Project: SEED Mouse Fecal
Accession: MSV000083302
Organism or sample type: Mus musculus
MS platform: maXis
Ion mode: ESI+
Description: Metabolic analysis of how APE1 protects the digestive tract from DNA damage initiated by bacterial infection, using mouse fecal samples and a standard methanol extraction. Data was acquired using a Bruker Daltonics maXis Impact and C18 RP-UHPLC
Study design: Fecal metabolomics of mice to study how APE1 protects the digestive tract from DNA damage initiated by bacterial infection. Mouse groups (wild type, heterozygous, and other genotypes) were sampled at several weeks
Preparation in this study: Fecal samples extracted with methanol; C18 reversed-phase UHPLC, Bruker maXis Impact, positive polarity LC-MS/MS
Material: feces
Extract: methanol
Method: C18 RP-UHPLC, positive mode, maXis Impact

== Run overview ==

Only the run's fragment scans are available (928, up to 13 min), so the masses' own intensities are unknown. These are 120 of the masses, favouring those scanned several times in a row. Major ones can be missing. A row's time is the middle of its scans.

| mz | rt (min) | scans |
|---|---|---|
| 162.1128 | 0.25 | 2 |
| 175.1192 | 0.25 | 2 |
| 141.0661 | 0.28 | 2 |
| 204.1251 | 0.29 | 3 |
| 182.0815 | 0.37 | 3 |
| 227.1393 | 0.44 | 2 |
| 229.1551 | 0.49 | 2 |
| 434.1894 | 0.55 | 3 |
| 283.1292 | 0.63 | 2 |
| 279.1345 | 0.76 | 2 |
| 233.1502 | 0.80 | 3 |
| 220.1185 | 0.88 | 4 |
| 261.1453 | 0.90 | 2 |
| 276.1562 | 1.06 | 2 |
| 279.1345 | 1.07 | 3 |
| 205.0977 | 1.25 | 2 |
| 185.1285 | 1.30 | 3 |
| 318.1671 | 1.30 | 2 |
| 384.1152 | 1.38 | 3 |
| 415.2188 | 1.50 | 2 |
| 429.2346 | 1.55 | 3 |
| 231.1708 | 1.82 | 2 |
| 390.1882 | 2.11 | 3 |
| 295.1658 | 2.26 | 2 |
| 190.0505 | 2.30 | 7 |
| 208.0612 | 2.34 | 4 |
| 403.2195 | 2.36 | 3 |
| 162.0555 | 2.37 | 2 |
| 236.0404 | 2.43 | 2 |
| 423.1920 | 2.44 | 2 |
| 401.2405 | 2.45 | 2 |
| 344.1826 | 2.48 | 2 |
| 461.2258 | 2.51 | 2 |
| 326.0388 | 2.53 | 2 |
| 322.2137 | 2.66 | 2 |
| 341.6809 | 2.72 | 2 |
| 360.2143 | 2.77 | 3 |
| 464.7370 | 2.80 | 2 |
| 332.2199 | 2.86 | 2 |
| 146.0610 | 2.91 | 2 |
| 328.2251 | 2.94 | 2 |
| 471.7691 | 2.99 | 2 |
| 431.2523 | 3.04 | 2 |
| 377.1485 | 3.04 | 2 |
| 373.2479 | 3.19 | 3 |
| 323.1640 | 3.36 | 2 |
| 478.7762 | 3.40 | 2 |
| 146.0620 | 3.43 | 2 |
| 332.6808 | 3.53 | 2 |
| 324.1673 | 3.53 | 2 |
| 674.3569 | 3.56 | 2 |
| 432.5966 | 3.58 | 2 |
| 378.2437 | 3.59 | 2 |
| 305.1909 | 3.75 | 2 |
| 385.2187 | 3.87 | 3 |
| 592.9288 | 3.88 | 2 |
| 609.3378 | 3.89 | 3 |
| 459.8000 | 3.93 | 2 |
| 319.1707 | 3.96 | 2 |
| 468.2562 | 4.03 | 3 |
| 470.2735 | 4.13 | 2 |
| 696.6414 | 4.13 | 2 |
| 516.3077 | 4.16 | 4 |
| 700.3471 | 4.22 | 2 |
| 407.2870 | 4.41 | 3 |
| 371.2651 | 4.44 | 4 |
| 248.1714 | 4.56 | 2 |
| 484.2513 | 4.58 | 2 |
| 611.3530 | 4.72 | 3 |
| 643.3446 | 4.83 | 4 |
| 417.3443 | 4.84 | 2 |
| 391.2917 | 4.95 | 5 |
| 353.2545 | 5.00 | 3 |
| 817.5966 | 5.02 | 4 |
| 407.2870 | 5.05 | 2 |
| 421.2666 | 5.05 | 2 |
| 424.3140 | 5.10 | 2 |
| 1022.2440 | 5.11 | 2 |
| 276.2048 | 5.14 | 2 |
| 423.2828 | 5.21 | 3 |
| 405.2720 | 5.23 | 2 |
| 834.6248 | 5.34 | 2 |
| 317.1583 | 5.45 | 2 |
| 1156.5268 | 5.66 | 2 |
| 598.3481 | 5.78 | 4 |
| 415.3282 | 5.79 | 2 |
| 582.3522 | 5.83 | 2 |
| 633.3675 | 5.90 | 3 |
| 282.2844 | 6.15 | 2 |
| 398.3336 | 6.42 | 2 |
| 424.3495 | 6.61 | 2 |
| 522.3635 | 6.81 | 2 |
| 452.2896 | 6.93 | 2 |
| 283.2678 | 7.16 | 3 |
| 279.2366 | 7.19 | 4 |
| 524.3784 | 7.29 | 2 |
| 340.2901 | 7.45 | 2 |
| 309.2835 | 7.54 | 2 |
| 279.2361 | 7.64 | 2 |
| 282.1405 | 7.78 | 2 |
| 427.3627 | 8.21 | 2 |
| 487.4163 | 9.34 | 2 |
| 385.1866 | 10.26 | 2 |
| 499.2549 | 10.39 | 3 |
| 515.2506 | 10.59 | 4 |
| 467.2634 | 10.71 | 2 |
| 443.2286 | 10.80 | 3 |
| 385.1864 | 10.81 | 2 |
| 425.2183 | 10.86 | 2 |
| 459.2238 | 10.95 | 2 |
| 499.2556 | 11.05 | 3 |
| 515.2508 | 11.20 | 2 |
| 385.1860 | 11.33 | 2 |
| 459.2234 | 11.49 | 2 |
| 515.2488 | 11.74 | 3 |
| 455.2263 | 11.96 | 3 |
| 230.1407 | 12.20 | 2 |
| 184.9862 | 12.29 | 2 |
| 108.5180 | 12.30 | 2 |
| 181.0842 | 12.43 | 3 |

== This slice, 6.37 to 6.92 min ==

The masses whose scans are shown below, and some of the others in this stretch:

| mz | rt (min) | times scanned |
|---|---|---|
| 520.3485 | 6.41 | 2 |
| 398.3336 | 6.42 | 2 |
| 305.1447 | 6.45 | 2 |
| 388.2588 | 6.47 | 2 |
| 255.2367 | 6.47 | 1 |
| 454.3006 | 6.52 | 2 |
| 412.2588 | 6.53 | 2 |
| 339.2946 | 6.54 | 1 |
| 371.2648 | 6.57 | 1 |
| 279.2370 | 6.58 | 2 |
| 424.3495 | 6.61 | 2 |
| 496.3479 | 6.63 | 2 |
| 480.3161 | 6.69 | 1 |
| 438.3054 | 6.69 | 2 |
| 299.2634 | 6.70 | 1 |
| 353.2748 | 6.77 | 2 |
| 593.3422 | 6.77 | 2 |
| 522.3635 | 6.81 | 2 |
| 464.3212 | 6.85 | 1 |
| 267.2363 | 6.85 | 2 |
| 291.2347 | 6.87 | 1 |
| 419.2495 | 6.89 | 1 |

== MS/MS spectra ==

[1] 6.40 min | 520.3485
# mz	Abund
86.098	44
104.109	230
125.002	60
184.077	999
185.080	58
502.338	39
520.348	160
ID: Likely formula C26H50NO7P ([M+H]+, ion C26H51NO7P+). (p = 0.98). Likely class: Glycerophospholipids.
Peaks:
  86.098: C5H12N+
  104.109: C5H14NO+
  125.002: C2H6O4P+
  184.077: C12H10NO+
  520.348: C26H51NO7P+ precursor

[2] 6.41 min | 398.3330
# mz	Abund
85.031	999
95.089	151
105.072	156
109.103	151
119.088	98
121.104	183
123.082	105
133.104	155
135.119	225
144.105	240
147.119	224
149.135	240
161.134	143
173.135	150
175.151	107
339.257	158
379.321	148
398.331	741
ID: Ion formula C23H44NO4+; adduct and structure open. This scan alone may not settle the call. (p = 0.97).
Peaks:
  85.031: C4H5O2+
  109.103: C8H13+
  119.088: C9H11+
  123.082: C8H11O+
  135.119: C10H15+
  147.119: C11H15+
  161.134: C12H17+
  173.135: C13H17+
  339.257: C20H35O4+ loss of C3H9N
  398.331: C23H44NO4+ precursor

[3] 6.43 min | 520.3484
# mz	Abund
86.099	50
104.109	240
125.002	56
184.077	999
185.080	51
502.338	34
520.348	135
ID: Likely formula C26H50NO7P ([M+H]+, ion C26H51NO7P+). (p = 0.98). Likely class: Glycerophospholipids.
Peaks:
  86.099: C5H12N+
  104.109: C5H14NO+
  125.002: C2H6O4P+
  184.077: C12H10NO+
  520.348: C26H51NO7P+ precursor

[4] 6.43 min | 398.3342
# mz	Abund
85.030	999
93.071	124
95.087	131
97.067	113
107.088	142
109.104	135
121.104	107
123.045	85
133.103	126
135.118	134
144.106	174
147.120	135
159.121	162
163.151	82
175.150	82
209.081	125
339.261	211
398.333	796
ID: Losses from the precursor: C3H9N to 339.261. Small ions: 163.151 C12H19+, 95.087 C7H11+, 93.071 C7H9+, 85.030 C4H5O2+.

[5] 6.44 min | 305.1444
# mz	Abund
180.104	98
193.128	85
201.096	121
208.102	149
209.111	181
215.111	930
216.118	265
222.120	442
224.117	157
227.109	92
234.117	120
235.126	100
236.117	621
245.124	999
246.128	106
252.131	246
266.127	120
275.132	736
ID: Likely calcium adduct ion: CaC12H24N3O2Na+. (p = 0.64)

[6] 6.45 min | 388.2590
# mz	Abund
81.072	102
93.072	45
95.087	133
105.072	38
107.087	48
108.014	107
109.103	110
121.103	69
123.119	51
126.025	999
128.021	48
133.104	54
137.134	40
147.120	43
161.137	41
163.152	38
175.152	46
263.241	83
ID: Small ions: 123.119 C9H15+, 121.103 C9H13+, 109.103 C8H13+, 95.087 C7H11+, 81.072 C6H9+.

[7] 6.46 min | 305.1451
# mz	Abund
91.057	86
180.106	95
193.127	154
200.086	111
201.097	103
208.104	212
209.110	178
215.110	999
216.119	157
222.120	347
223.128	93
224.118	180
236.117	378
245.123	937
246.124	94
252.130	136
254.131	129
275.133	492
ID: Likely calcium adduct ion: CaC12H24N3O2Na+. (p = 0.64)

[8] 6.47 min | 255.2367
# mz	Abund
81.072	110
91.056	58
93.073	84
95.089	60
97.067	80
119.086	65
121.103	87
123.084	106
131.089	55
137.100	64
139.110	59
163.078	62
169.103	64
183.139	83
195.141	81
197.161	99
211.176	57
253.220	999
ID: Small ions: 81.072 C6H9+.

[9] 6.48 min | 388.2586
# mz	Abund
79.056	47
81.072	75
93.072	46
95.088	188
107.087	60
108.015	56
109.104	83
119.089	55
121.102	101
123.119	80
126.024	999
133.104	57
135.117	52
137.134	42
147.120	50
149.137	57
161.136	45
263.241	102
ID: Small ions: 121.102 C9H13+, 107.087 C8H11+, 95.088 C7H11+.

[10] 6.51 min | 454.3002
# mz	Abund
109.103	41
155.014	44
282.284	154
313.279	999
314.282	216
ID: Ion formula C21H45NO7P+; adduct and structure open. Much of the strong signal is not assigned to this ion.

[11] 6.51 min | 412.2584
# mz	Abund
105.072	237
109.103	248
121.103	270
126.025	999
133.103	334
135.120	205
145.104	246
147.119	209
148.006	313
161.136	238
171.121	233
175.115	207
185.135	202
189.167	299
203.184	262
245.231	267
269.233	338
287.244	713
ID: Tentatively the lipid FA 20:4 amide of taurine (C22H37NO4S, [M+H]+). (p = 0.65).
Peaks:
  109.103: C8H13+
  121.103: C9H13+
  147.119: C11H15+
  148.006: C4H6NO3S+
  161.136: C9H21S+
  171.121: C10H19S+
  175.115: C9H19OS+
  203.184: C12H27S+
  245.231: C15H33S+ loss of C7H5NO4
  269.233: C17H33S+ loss of C5H5NO4
  287.244: C17H35OS+ loss of C5H3NO3

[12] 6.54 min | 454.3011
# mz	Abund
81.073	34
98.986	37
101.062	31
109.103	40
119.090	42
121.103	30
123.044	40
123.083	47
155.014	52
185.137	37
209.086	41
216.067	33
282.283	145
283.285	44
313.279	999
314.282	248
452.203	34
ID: Probably LPE 16:0, C21H44NO7P, as [M+H]+. (p = 0.79).
Peaks:
  109.103: C8H13+
  123.044: C7H7O2+
  123.083: C8H11O+
  282.283: C18H36NO+ loss of C3H9O6P
  313.279: C19H37O3+ loss of C2H8NO4P

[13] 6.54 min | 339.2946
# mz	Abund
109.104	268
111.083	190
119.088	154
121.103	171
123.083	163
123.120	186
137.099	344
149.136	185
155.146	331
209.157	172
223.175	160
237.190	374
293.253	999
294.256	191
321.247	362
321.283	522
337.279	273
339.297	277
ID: Ion formula C21H39O3+; adduct and structure open. This scan alone may not settle the call. Much of the strong signal is not assigned to this ion.

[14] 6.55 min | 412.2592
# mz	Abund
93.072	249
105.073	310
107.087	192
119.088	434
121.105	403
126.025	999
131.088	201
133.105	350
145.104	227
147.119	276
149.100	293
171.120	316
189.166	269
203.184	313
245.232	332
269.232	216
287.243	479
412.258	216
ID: Tentatively the lipid FA 20:4 amide of taurine (C22H37NO4S, [M+H]+). (p = 0.65).
Peaks:
  93.072: C7H9+
  105.073: C5H13S+
  107.087: C8H11+
  133.105: C7H17S+
  149.100: C7H17OS+
  171.120: C10H19S+
  203.184: C12H27S+
  245.232: C15H33S+ loss of C7H5NO4
  269.232: C17H33S+ loss of C5H5NO4
  287.243: C17H35OS+ loss of C5H3NO3
  412.258: C22H38NO4S+ precursor

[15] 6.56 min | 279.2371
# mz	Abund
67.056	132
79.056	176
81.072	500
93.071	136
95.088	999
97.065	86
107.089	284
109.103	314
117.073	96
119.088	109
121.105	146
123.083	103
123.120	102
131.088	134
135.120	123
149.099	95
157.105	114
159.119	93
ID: Probably FA 18:3, C18H30O2, as [M+H]+. (p = 0.79).
Peaks:
  67.056: C5H7+
  79.056: C6H7+
  81.072: C6H9+ loss of C12H22O2
  93.071: C7H9+ loss of C11H22O2
  95.088: C7H11+ loss of C11H20O2
  97.065: C6H9O+ loss of C12H22O
  109.103: C8H13+ loss of C10H18O2
  123.083: C8H11O+ loss of C10H20O
  131.088: C10H11+

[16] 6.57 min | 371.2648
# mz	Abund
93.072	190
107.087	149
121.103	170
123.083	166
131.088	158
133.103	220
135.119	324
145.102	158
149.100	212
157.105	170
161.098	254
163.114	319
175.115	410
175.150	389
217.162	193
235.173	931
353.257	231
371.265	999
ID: Losses from the precursor: H2O to 353.257. Small ions: 145.102 C11H13+, 135.119 C10H15+, 123.083 C8H11O+, 121.103 C9H13+, 107.087 C8H11+, 93.072 C7H9+. Ranked ion formulas (unconfirmed): C21H39O3S+ 0.19.

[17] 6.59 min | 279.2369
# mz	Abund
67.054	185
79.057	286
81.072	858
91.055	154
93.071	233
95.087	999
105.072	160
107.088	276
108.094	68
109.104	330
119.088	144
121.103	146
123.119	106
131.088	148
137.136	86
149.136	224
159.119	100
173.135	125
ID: Probably FA 18:3, C18H30O2, as [M+H]+. (p = 0.80).
Peaks:
  67.054: C5H7+
  79.057: C6H7+
  81.072: C6H9+ loss of C12H22O2
  91.055: C7H7+ loss of C11H24O2
  93.071: C7H9+ loss of C11H22O2
  95.087: C7H11+ loss of C11H20O2
  105.072: C8H9+ loss of C10H22O2
  119.088: C9H11+ loss of C9H20O2
  121.103: C9H13+ loss of C9H18O2
  123.119: C9H15+ loss of C9H16O2
  131.088: C10H11+

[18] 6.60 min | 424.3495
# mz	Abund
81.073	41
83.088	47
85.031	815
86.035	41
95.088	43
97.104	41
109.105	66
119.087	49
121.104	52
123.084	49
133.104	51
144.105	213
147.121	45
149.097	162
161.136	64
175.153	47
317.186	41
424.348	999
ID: Ion formula C25H46NO4+; adduct and structure open. (p = 0.98). Likely class: Fatty Acyls. This scan alone may not settle the call.
Peaks:
  83.088: C6H11+
  85.031: C4H5O2+
  119.087: C9H11+
  149.097: C10H13O+
  424.348: C25H46NO4+ precursor

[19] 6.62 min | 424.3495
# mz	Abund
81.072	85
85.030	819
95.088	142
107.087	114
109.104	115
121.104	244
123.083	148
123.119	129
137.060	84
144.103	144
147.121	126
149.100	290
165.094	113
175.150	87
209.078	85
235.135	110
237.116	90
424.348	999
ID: Ion formula C25H46NO4+; adduct and structure open. (p = 0.97). Likely class: Fatty Acyls. This scan alone may not settle the call.
Peaks:
  81.072: C6H9+
  85.030: C4H5O2+
  107.087: C8H11+
  121.104: C9H13+
  123.119: C9H15+
  137.060: C8H9O2+
  144.103: C7H14NO2+
  175.150: C13H19+
  424.348: C25H46NO4+ precursor

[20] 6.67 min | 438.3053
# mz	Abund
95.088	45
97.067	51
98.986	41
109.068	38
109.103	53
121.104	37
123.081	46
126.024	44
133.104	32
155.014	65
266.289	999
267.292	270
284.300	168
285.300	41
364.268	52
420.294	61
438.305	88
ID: Ion formula C21H45NO6P+; adduct and structure open.

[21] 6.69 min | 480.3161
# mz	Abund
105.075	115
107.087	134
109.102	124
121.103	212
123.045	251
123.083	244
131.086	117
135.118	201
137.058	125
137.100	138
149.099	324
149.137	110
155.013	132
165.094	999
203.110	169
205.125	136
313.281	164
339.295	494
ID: Tentatively the lipid LPE 18:1 (C23H46NO7P, [M+H]+). This scan alone may not settle the call. (p = 0.66).
Peaks:
  107.087: C8H11+
  109.102: C8H13+
  121.103: C9H13+
  123.045: C7H7O2+
  131.086: C10H11+
  135.118: C10H15+
  205.125: C13H17O2+
  339.295: C21H39O3+ loss of C2H8NO4P

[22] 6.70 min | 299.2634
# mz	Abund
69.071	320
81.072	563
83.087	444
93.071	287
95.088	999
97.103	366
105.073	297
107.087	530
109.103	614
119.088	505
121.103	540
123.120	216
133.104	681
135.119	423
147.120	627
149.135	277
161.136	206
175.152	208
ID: Small ions: 109.103 C8H13+, 97.103 C7H13+, 95.088 C7H11+, 93.071 C7H9+, 83.087 C6H11+, 81.072 C6H9+, 69.071 C5H9+.

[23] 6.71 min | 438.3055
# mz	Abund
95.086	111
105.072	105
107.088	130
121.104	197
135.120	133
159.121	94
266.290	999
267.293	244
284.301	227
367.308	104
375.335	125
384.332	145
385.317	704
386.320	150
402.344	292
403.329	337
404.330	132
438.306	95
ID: Tentative composition C21H45NO6P+. This scan alone may not settle the call.

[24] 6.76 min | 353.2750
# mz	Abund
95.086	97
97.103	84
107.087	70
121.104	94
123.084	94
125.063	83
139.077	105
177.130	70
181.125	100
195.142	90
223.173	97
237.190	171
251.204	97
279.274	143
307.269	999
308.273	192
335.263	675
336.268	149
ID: Losses from the precursor: H2O to 335.263, CH2O2 to 307.269, C2H2O3 to 279.274. Small ions: 121.104 C9H13+, 107.087 C8H11+, 97.103 C7H13+.

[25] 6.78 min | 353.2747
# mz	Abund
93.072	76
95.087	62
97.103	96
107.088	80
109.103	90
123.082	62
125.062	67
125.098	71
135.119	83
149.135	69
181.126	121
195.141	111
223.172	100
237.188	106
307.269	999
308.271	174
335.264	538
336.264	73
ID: Tentative composition C21H37O4+. This scan alone may not settle the call.

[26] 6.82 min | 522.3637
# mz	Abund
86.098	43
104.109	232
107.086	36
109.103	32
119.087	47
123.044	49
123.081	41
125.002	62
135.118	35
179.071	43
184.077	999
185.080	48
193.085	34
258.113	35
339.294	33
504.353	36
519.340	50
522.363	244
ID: Ion formula C26H53NO7P+; adduct and structure open. This scan alone may not settle the call. (p = 0.96).
Peaks:
  86.098: C5H12N+
  104.109: C5H14NO+
  119.087: C9H11+
  123.044: C7H7O2+
  123.081: C8H11O+
  125.002: C2H6O4P+
  179.071: C10H11O3+
  184.077: C12H10NO+

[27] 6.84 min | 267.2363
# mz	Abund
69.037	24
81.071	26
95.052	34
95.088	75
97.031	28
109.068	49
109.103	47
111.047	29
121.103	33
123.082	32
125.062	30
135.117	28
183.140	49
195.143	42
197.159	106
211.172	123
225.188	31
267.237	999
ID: Losses from the precursor: C3H6 to 225.188, C4H8 to 211.172. Small ions: 121.103 C9H13+, 109.103 C8H13+, 95.088 C7H11+, 81.071 C6H9+.

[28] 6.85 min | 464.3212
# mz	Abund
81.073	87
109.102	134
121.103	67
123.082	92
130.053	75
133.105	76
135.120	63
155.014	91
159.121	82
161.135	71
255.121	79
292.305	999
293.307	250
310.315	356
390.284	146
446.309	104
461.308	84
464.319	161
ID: Ion formula C23H47NO6P+; adduct and structure open. This scan alone may not settle the call.

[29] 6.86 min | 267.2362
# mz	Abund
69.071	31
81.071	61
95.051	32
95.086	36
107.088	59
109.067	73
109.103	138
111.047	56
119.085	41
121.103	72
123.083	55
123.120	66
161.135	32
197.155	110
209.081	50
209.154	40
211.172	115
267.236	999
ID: Losses from the precursor: C4H8 to 211.172. Small ions: 121.103 C9H13+, 109.103 C8H13+, 107.088 C8H11+, 69.071 C5H9+.

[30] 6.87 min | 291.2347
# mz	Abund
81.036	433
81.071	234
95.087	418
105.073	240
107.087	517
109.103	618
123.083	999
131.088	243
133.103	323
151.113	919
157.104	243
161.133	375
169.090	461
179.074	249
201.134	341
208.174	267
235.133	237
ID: Tentative composition C19H31O2+. (p = 0.71).
Structure candidates for C19H30O2 [M+H]+, most likely first:
  androst-5-en-3beta,17beta-diol, CC12CCC(O)CC1=CCC1C2CCC2(C)C(O)CCC12 17%
  4-Androstenediol, CC12CCC(O)C=C1CCC1C2CCC2(C)C(O)CCC12 10%
  COCC1(C)CCCC2(C)C3=C(CC=C(OC)C3)CCC12 5%
  not listed 68%
Peaks:
  81.071: C6H9+
  95.087: C7H11+ loss of C12H20O2
  107.087: C8H11+ loss of C11H20O2
  109.103: C8H13+ loss of C11H18O2
  131.088: C10H11+ loss of C9H20O2
  133.103: C10H13+ loss of C9H18O2
  151.113: C10H15O+ loss of C9H16O
  161.133: C12H17+ loss of C7H14O2

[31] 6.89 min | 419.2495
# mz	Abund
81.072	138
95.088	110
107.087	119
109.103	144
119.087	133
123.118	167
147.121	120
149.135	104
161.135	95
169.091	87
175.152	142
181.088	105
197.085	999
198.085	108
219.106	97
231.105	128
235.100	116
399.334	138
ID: Tentative composition C24H35O6+. This scan alone may not settle the call. Much of the strong signal is not assigned to this ion.

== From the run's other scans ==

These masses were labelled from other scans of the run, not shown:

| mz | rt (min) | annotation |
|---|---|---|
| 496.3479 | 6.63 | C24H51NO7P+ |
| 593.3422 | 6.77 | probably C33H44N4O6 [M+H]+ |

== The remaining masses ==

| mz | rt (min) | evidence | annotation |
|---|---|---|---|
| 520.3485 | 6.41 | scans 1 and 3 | probably C26H50NO7P [M+H]+ |
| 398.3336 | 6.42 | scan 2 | probably C23H44NO4+ |
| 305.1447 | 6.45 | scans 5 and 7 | probably a calcium adduct ion |
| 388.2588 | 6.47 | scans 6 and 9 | no label |
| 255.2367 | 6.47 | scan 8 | no label |
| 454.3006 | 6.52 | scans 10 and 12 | likely LPE 16:0, C21H44NO7P [M+H]+ |
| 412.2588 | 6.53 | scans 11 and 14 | tentatively FA 20:4 amide of taurine, C22H37NO4S [M+H]+ |
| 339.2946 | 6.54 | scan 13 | probably C21H39O3+ (the spectrum may be mixed) |
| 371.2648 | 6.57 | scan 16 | no label |
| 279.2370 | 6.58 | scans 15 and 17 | likely FA 18:3, C18H30O2 [M+H]+ |
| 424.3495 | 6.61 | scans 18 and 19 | probably C25H46NO4+ |
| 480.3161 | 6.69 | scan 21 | tentatively LPE 18:1, C23H46NO7P [M+H]+ |
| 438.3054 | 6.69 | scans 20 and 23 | probably C21H45NO6P+ |
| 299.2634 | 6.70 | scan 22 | no label |
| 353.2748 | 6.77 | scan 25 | tentatively C21H37O4+ |
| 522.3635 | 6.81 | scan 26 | probably C26H53NO7P+ |
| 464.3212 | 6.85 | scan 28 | probably C23H47NO6P+ |
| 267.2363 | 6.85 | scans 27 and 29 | no label |
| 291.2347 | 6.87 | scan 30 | tentatively C19H31O2+ |
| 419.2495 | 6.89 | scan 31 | tentatively C24H35O6+ (the spectrum may be mixed) |